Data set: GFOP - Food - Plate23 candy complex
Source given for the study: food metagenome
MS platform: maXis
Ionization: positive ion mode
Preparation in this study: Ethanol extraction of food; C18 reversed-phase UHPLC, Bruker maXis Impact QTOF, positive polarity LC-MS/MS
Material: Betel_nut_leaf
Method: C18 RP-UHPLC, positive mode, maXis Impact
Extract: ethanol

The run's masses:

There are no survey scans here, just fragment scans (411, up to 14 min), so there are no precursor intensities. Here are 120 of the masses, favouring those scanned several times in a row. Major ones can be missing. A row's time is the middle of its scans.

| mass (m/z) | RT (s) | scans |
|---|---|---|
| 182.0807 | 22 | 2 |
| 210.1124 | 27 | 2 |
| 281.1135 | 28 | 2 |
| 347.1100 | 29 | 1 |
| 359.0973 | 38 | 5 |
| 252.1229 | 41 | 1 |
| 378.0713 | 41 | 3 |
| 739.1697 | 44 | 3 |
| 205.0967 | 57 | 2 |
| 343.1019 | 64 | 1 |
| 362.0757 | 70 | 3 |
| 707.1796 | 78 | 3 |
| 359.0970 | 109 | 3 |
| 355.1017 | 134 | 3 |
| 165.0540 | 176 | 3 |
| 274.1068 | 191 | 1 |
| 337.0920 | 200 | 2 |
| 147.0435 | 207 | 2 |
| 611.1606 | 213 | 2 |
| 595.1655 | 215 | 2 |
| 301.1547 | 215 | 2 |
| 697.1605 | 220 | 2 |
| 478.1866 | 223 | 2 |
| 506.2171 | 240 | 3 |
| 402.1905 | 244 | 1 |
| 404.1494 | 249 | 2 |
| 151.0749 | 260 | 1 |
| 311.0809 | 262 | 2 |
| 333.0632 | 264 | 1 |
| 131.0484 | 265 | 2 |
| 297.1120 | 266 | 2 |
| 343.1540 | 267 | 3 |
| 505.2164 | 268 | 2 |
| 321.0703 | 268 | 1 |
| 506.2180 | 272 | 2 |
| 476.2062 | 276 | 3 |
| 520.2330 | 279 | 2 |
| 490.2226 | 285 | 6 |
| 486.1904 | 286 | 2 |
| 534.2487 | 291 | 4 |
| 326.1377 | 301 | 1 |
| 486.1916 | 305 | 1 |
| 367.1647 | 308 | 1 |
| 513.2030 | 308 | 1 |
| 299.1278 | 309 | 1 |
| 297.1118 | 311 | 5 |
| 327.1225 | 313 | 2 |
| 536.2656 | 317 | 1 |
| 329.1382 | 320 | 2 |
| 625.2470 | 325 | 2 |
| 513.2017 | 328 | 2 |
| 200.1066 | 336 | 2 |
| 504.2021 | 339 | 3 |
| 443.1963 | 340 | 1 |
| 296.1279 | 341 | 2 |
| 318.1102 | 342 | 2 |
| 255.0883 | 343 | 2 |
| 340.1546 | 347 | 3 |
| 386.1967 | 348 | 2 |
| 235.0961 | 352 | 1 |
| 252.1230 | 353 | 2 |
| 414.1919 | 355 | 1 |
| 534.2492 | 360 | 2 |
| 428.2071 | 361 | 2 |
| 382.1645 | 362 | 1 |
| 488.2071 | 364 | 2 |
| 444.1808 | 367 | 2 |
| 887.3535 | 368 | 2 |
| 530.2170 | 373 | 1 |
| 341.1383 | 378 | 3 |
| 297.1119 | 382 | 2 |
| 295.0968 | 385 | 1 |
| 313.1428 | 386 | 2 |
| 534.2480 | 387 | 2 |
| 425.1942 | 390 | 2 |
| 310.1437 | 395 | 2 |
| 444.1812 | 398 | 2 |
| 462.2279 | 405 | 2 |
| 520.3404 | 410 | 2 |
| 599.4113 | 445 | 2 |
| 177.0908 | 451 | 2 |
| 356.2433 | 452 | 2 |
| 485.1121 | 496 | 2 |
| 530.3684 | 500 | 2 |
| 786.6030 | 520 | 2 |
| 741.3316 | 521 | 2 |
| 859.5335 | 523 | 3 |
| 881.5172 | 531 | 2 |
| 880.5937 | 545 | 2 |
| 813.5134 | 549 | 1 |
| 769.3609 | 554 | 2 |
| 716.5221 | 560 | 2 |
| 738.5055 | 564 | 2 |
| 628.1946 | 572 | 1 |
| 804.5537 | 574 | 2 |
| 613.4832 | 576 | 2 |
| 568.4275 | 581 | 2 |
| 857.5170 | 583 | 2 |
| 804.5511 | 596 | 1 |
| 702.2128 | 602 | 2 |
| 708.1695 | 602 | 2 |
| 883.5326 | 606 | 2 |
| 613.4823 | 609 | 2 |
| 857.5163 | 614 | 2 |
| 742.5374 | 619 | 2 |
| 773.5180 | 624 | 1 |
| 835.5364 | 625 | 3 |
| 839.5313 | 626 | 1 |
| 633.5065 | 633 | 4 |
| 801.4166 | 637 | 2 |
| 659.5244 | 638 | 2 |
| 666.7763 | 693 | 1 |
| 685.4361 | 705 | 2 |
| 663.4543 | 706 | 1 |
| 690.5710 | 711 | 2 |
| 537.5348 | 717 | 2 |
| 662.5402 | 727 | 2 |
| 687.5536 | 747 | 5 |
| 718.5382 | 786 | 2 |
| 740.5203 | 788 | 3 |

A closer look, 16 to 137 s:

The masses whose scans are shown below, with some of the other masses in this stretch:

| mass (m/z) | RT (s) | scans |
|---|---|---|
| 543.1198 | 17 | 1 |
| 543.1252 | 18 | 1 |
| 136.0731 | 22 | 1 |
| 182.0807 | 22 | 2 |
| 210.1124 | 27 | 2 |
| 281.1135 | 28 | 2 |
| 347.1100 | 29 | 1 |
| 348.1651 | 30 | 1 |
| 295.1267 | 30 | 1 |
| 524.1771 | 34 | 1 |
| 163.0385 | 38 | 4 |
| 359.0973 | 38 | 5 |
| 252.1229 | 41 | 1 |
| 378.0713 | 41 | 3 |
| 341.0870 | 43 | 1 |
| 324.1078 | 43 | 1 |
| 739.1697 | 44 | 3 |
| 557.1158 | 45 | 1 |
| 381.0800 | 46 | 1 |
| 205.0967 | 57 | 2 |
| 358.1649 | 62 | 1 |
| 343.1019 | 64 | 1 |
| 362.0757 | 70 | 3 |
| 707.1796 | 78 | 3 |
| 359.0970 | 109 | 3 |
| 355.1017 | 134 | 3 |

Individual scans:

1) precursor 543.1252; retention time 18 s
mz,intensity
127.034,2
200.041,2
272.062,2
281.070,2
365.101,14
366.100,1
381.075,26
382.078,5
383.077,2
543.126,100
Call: Formula candidates: C25H23N2O12+, score 0.25. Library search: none.

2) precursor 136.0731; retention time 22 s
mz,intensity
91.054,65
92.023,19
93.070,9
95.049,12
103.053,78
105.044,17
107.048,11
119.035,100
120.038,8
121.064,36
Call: Small ions: 105.044 C6H5N2+, 103.053 C8H7+, 92.023 C4H2N3+. No confident formula. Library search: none.

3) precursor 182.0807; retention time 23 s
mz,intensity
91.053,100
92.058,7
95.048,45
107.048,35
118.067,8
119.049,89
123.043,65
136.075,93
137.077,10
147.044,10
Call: Neutral formula C9H11NO3 ([M+H]+); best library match Tyrosine, SMILES C(=O)(O)C(N)Cc1ccc(O)cc1. Alternative with the same formula: 3-Hydroxyphenylalanine (NC(Cc1cccc(O)c1)C(=O)O). Class: Carboxylic acids and derivatives.
Peak formulas, by exact mass:
136.075: C8H10NO+ (loss of CH2O2)
123.043: C7H7O2+ (loss of C2H5NO)
119.049: C8H7O+ (loss of CH5NO2)
107.048: C7H7O+ (loss of C2H5NO2)
95.048: C6H7O+ (loss of C3H5NO2)
91.053: C7H7+ (loss of C2H5NO3)

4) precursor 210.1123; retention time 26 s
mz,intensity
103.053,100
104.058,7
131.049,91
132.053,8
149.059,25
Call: Ion formula C11H16NO3+; adduct and structure open. Confidence 0.99.
Peak formulas, by exact mass:
149.059: C9H9O2+ (loss of C2H7NO)
131.049: C9H7O+
103.053: C8H7+
Chance of each structure for C11H12O3 [M+NH4]+:
1-hydroxyethyl (E)-3-phenylprop-2-enoate, CC(O)OC(=O)C=Cc1ccccc1: 0.12
something else: 0.88

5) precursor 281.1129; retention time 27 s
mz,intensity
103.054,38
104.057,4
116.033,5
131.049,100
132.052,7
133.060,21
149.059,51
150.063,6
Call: C13H17N2O5+; most likely C13H16N2O5 as [M+H]+. No structure assigned. Confidence 0.91.
Peak formulas, by exact mass:
149.059: C9H9O2+
133.060: C4H9N2O3+
131.049: C9H7O+
116.033: C4H6NO3+
103.054: C8H7+
Chance of each structure for C13H16N2O5 [M+H]+:
NC(=O)CC(NCC=Cc1ccc(O)c(O)c1)C(=O)O (in silico): 0.18
something else: 0.82

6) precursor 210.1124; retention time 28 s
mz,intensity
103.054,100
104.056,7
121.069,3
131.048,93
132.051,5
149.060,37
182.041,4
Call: Ion formula C11H16NO3+; adduct and structure open. Confidence 0.99.
Peak formulas, by exact mass:
149.060: C9H9O2+ (loss of C2H7NO)
131.048: C9H7O+
103.054: C8H7+
Chance of each structure for C11H12O3 [M+NH4]+:
1-hydroxyethyl (E)-3-phenylprop-2-enoate, CC(O)OC(=O)C=Cc1ccccc1: 0.12
something else: 0.88

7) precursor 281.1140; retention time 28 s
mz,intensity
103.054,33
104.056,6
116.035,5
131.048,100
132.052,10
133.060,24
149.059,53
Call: C13H17N2O5+; most likely C13H16N2O5 as [M+H]+. No structure assigned. Confidence 0.91.
Peak formulas, by exact mass:
149.059: C9H9O2+
133.060: C4H9N2O3+
131.048: C9H7O+
116.035: C4H6NO3+
103.054: C8H7+
Chance of each structure for C13H16N2O5 [M+H]+:
NC(=O)CC(NCC=Cc1ccc(O)c(O)c1)C(=O)O (in silico): 0.18
something else: 0.82

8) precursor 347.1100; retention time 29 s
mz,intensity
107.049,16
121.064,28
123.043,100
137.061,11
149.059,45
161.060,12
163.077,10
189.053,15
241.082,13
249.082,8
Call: Small ions: 107.049 C7H7O+. No confident formula. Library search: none.

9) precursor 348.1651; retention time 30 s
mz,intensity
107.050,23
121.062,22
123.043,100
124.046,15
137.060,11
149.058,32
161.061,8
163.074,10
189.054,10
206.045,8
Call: Small ions: 137.060 C8H9O2+, 107.050 C7H7O+. No confident formula. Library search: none.

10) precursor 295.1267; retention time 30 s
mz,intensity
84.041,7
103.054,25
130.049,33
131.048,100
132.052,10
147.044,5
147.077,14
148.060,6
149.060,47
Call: Small ions: 130.049 C5H8NO3+, 103.054 C8H7+. No confident formula. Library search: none.

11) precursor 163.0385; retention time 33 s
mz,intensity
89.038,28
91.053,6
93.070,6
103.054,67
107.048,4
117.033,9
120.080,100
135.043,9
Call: Precursor loses C2H2O3 to 89.038. Small ions: 103.054 C8H7+, 91.053 C7H7+, 89.038 C7H5+. No confident formula. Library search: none.

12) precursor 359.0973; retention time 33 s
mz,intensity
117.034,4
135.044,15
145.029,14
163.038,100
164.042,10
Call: C15H19O10+; most likely C15H18O10 as [M+H]+. No structure assigned. Confidence 0.98.
Peak formulas, by exact mass:
163.038: C9H7O3+
145.029: C9H5O2+
135.044: C8H7O2+
117.034: C8H5O+
Chance of each structure for C15H18O10 [M+H]+:
O=C(C=Cc1ccc(O)c(O)c1)OC(C(=O)O)C(O)C(O)C(O)CO (in silico): 0.11
O=C(C=Cc1ccc(O)c(O)c1)OC(=O)C(O)C(O)C(O)C(O)CO: 0.09
O=C(C=Cc1ccc(O)c(O)c1)OCC(O)C(O)C(O)C(O)C(=O)O (in silico): 0.06
O=C(C=Cc1ccc(O)c(O)c1)OOCC1OC(O)C(O)C(O)C1O: 0.03
something else: 0.71

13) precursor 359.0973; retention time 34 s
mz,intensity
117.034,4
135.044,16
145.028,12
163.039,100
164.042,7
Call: C15H19O10+; most likely C15H18O10 as [M+H]+. No structure assigned. Confidence 0.98.
Peak formulas, by exact mass:
163.039: C9H7O3+
145.028: C9H5O2+
135.044: C8H7O2+
117.034: C8H5O+
Chance of each structure for C15H18O10 [M+H]+:
O=C(C=Cc1ccc(O)c(O)c1)OC(C(=O)O)C(O)C(O)C(O)CO (in silico): 0.11
O=C(C=Cc1ccc(O)c(O)c1)OC(=O)C(O)C(O)C(O)C(O)CO: 0.09
O=C(C=Cc1ccc(O)c(O)c1)OCC(O)C(O)C(O)C(O)C(=O)O (in silico): 0.06
O=C(C=Cc1ccc(O)c(O)c1)OOCC1OC(O)C(O)C(O)C1O: 0.03
something else: 0.71

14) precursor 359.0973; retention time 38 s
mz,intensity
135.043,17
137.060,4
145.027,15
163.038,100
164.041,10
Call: C15H19O10+; most likely C15H18O10 as [M+H]+. No structure assigned. Confidence 0.98.
Peak formulas, by exact mass:
163.038: C9H7O3+
145.027: C9H5O2+
135.043: C8H7O2+
Chance of each structure for C15H18O10 [M+H]+:
O=C(C=Cc1ccc(O)c(O)c1)OC(C(=O)O)C(O)C(O)C(O)CO (in silico): 0.11
O=C(C=Cc1ccc(O)c(O)c1)OC(=O)C(O)C(O)C(O)C(O)CO: 0.09
O=C(C=Cc1ccc(O)c(O)c1)OCC(O)C(O)C(O)C(O)C(=O)O (in silico): 0.06
O=C(C=Cc1ccc(O)c(O)c1)OOCC1OC(O)C(O)C(O)C1O: 0.03
something else: 0.71

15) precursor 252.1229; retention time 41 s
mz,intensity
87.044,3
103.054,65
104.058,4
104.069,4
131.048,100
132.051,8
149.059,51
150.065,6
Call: Formula candidates: C13H18NO4+, score 0.82. Assuming C13H18NO4+: assigned ions: 149.059 C9H9O2+, 131.048 C9H7O+, 103.054 C8H7+. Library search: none.

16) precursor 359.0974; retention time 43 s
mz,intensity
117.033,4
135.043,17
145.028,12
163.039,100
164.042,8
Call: C15H19O10+; most likely C15H18O10 as [M+H]+. No structure assigned. Confidence 0.98.
Peak formulas, by exact mass:
163.039: C9H7O3+
145.028: C9H5O2+
135.043: C8H7O2+
Chance of each structure for C15H18O10 [M+H]+:
O=C(C=Cc1ccc(O)c(O)c1)OC(C(=O)O)C(O)C(O)C(O)CO (in silico): 0.11
O=C(C=Cc1ccc(O)c(O)c1)OC(=O)C(O)C(O)C(O)C(O)CO: 0.09
O=C(C=Cc1ccc(O)c(O)c1)OCC(O)C(O)C(O)C(O)C(=O)O (in silico): 0.06
O=C(C=Cc1ccc(O)c(O)c1)OOCC1OC(O)C(O)C(O)C1O: 0.03
something else: 0.71

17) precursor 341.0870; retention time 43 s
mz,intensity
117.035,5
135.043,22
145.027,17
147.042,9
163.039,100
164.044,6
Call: Appears at about the same time as scan 12, and the two masses fit one molecule, C15H18O10, as [M+H]+ there and [M+H-H2O]+ here. That would make the ion C15H17O9+.
Peak formulas, by exact mass:
163.039: C9H7O3+
135.043: C8H7O2+

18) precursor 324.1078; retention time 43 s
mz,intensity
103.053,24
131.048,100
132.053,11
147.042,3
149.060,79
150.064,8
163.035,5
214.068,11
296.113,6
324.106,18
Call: Ion formula probably C15H18NO7+. Confidence 0.78.
Peak formulas, by exact mass:
324.106: C15H18NO7+ (precursor)
296.113: C14H18NO6+ (loss of CO)
149.060: C9H9O2+
131.048: C9H7O+

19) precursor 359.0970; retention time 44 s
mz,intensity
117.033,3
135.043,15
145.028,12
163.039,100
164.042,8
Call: C15H19O10+; most likely C15H18O10 as [M+H]+. No structure assigned. Confidence 0.98.
Peak formulas, by exact mass:
163.039: C9H7O3+
145.028: C9H5O2+
135.043: C8H7O2+
Chance of each structure for C15H18O10 [M+H]+:
O=C(C=Cc1ccc(O)c(O)c1)OC(C(=O)O)C(O)C(O)C(O)CO (in silico): 0.11
O=C(C=Cc1ccc(O)c(O)c1)OC(=O)C(O)C(O)C(O)C(O)CO: 0.09
O=C(C=Cc1ccc(O)c(O)c1)OCC(O)C(O)C(O)C(O)C(=O)O (in silico): 0.06
O=C(C=Cc1ccc(O)c(O)c1)OOCC1OC(O)C(O)C(O)C1O: 0.03
something else: 0.71

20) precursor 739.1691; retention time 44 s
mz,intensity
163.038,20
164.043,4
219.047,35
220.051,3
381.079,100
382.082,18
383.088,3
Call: C30H36NaO20+; most likely C15H18O10 as [2M+Na]+. No structure assigned. Another ion of the same compound would help confirm this. Confidence 0.90.
Peak formulas, by exact mass:
219.047: C6H12NaO7+
163.038: C9H7O3+

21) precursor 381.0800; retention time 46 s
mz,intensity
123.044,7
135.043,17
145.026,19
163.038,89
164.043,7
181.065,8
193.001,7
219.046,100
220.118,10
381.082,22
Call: Elutes with scan 20, and together they fit one molecule, C15H18O10, as [2M+Na]+ there and [M+Na]+ here. The ion is then C15H18NaO10+.
Peak formulas, by exact mass:
381.082: C15H18NaO10+ (precursor)
219.046: C6H12NaO7+
163.038: C9H7O3+
145.026: C7H6NaO2+
135.043: C8H7O2+
123.044: C7H7O2+
Chance of each structure for C15H18O10 [M+Na]+:
O=C(C=Cc1ccc(O)c(O)c1)OC(C(=O)O)C(O)C(O)C(O)CO (in silico): 0.07
O=C(C=Cc1ccc(O)c(O)c1)OCC(O)C(O)C(O)C(O)C(=O)O (in silico): 0.05
O=C(C=Cc1ccc(O)c(O)c1)OC(=O)C(O)C(O)C(O)C(O)CO: 0.04
something else: 0.84

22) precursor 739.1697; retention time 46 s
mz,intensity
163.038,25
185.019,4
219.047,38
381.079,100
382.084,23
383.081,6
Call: C30H36NaO20+; most likely C15H18O10 as [2M+Na]+. No structure assigned. Another ion of the same compound would help confirm this. Confidence 0.90.
Peak formulas, by exact mass:
219.047: C6H12NaO7+
163.038: C9H7O3+

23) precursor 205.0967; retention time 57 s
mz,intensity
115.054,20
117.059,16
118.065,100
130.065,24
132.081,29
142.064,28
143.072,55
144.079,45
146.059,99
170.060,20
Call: C11H12N2O2, seen as [M+H]+. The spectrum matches Tryptophan, NC(Cc1c[nH]c2ccccc12)C(=O)O (MSI level 2). (Indoles and derivatives).
Peak formulas, by exact mass:
170.060: C11H8NO+ (loss of H2O + NH3)
146.059: C9H8NO+ (loss of C2H5NO)
144.079: C10H10N+ (loss of CH3NO2)
143.072: C10H9N+•
142.064: C10H8N+ (loss of CH5NO2)
132.081: C9H10N+ (piece *Cc1c[nH]c2ccccc12)
130.065: C9H8N+ indolylmethyl (quinolinium)
118.065: C8H8N+ (piece *c1c[nH]c2ccccc12)
115.054: C9H7+ (loss of C2H6N2O2)

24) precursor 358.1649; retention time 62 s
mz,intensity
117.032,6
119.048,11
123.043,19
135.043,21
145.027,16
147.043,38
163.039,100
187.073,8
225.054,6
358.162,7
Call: Ion formula C20H24NO5+; adduct and structure open. Confidence 0.95.
Peak formulas, by exact mass:
358.162: C20H24NO5+ (precursor)
225.054: C14H9O3+
163.039: C9H7O3+
147.043: C9H7O2+
145.027: C9H5O2+
135.043: C8H7O2+
123.043: C7H7O2+
119.048: C8H7O+

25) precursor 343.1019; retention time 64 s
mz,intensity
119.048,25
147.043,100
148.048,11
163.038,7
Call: C15H19O9+; most likely C15H18O9 as [M+H]+. No structure assigned. Confidence 0.99.
Peak formulas, by exact mass:
163.038: C9H7O3+
147.043: C9H7O2+
119.048: C8H7O+

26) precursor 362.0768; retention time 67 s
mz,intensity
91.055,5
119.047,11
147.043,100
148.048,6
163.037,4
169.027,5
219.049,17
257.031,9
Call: No confident formula. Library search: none.

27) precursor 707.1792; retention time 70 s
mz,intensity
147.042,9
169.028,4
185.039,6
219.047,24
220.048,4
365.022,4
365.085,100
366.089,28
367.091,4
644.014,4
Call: Ion formula probably C30H36NaO18+. Confidence 0.86.
Peak formulas, by exact mass:
219.047: C6H12NaO7+

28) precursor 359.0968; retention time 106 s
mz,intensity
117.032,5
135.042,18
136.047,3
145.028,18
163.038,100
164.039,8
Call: C15H19O10+; most likely C15H18O10 as [M+H]+. No structure assigned. Confidence 0.98.
Peak formulas, by exact mass:
163.038: C9H7O3+
145.028: C9H5O2+
117.032: C8H5O+
Chance of each structure for C15H18O10 [M+H]+:
O=C(C=Cc1ccc(O)c(O)c1)OC(C(=O)O)C(O)C(O)C(O)CO (in silico): 0.11
O=C(C=Cc1ccc(O)c(O)c1)OC(=O)C(O)C(O)C(O)C(O)CO: 0.09
O=C(C=Cc1ccc(O)c(O)c1)OCC(O)C(O)C(O)C(O)C(=O)O (in silico): 0.06
O=C(C=Cc1ccc(O)c(O)c1)OOCC1OC(O)C(O)C(O)C1O: 0.03
something else: 0.71

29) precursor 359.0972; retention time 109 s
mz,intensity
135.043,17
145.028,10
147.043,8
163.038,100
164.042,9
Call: C15H19O10+; most likely C15H18O10 as [M+H]+. No structure assigned. Confidence 0.98.
Peak formulas, by exact mass:
163.038: C9H7O3+
147.043: C9H7O2+
145.028: C9H5O2+
135.043: C8H7O2+
Chance of each structure for C15H18O10 [M+H]+:
O=C(C=Cc1ccc(O)c(O)c1)OC(C(=O)O)C(O)C(O)C(O)CO (in silico): 0.11
O=C(C=Cc1ccc(O)c(O)c1)OC(=O)C(O)C(O)C(O)C(O)CO: 0.09
O=C(C=Cc1ccc(O)c(O)c1)OCC(O)C(O)C(O)C(O)C(=O)O (in silico): 0.06
O=C(C=Cc1ccc(O)c(O)c1)OOCC1OC(O)C(O)C(O)C1O: 0.03
something else: 0.71

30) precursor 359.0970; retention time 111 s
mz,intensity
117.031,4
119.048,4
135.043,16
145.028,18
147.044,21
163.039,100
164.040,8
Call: C15H19O10+; most likely C15H18O10 as [M+H]+. No structure assigned. Confidence 0.97.
Peak formulas, by exact mass:
163.039: C9H7O3+
147.044: C9H7O2+
145.028: C9H5O2+
135.043: C8H7O2+
Chance of each structure for C15H18O10 [M+H]+:
O=C(C=Cc1ccc(O)c(O)c1)OC(C(=O)O)C(O)C(O)C(O)CO (in silico): 0.11
O=C(C=Cc1ccc(O)c(O)c1)OC(=O)C(O)C(O)C(O)C(O)CO: 0.09
O=C(C=Cc1ccc(O)c(O)c1)OCC(O)C(O)C(O)C(O)C(=O)O (in silico): 0.06
O=C(C=Cc1ccc(O)c(O)c1)OOCC1OC(O)C(O)C(O)C1O: 0.03
something else: 0.71

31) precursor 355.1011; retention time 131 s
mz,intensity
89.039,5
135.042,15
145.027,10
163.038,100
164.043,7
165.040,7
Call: Chlorogenic Acid, C16H18O9, [M+H]+, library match (level 2). SMILES O=C(C=Cc1ccc(O)c(O)c1)OC1CC(O)(C(=O)O)CC(O)C1O The spectrum does not separate it from Cryptochlorogenic acid (O=C(C=Cc1ccc(O)c(O)c1)OC1C(O)CC(O)(C(=O)O)CC1O). Belongs to Organic oxygen compounds / Organooxygen compounds.
Peak formulas, by exact mass:
163.038: C9H7O3+
145.027: C9H5O2+
89.039: C7H5+

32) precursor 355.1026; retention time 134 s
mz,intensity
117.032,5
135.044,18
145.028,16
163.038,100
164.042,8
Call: C16H18O9, seen as [M+H]+. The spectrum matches Chlorogenic Acid, O=C(C=Cc1ccc(O)c(O)c1)OC1CC(O)(C(=O)O)CC(O)C1O (MSI level 2). Alternative with the same formula: Cryptochlorogenic acid (O=C(C=Cc1ccc(O)c(O)c1)OC1C(O)CC(O)(C(=O)O)CC1O). Compound class: Organic oxygen compounds / Organooxygen compounds.
Peak formulas, by exact mass:
163.038: C9H7O3+
145.028: C9H5O2+
135.044: C8H7O2+

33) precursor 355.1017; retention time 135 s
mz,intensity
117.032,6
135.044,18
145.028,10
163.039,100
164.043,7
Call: [M+H]+, C16H18O9, O=C(C=Cc1ccc(O)c(O)c1)OC1CC(O)(C(=O)O)CC(O)C1O, Chlorogenic Acid [level 2] Could also be Cryptochlorogenic acid (O=C(C=Cc1ccc(O)c(O)c1)OC1C(O)CC(O)(C(=O)O)CC1O). Compound class: Organooxygen compounds.
Peak formulas, by exact mass:
163.039: C9H7O3+
145.028: C9H5O2+
135.044: C8H7O2+

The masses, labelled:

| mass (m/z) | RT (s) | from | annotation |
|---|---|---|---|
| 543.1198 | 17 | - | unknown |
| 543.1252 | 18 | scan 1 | unknown |
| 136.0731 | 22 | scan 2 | unknown |
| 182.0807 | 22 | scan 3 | putatively Tyrosine or an isomer, C9H11NO3 [M+H]+ |
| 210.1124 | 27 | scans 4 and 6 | C11H16NO3+ |
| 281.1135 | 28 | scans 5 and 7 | probably C13H16N2O5 [M+H]+ |
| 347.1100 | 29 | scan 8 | unknown |
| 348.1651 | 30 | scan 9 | unknown |
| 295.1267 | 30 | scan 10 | unknown |
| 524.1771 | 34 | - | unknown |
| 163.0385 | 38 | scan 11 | unknown |
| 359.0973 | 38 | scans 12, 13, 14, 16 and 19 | probably C15H18O10 [M+H]+ |
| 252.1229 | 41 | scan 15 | unknown |
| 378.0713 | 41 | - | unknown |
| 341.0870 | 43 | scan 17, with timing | probably [M+H-H2O]+ of the molecule that gives 359.0973 (C15H18O10) |
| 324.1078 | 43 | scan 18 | tentatively C15H18NO7+ |
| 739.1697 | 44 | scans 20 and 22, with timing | probably [2M+Na]+ of the molecule that gives 381.0800 (C15H18O10) |
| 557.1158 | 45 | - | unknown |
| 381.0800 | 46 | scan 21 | probably C15H18O10 [M+Na]+ |
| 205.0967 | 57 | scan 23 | putatively Tryptophan, C11H12N2O2 [M+H]+ |
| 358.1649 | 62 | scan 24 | C20H24NO5+ |
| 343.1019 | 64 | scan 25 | probably C15H18O9 [M+H]+ |
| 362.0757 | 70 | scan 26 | unknown |
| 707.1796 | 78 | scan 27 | tentatively C30H36NaO18+ |
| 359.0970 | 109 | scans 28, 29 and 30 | probably C15H18O10 [M+H]+ |
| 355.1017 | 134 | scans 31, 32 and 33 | putatively Chlorogenic Acid or an isomer, C16H18O9 [M+H]+ |

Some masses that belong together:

- At 38 s, 2 masses probably come from one molecule, C15H18O10: 359.0973 [M+H]+ and 341.0870 [M+H-H2O]+.
- At 46 s, 2 masses probably come from one molecule, C15H18O10: 381.0800 [M+Na]+ and 739.1697 [2M+Na]+.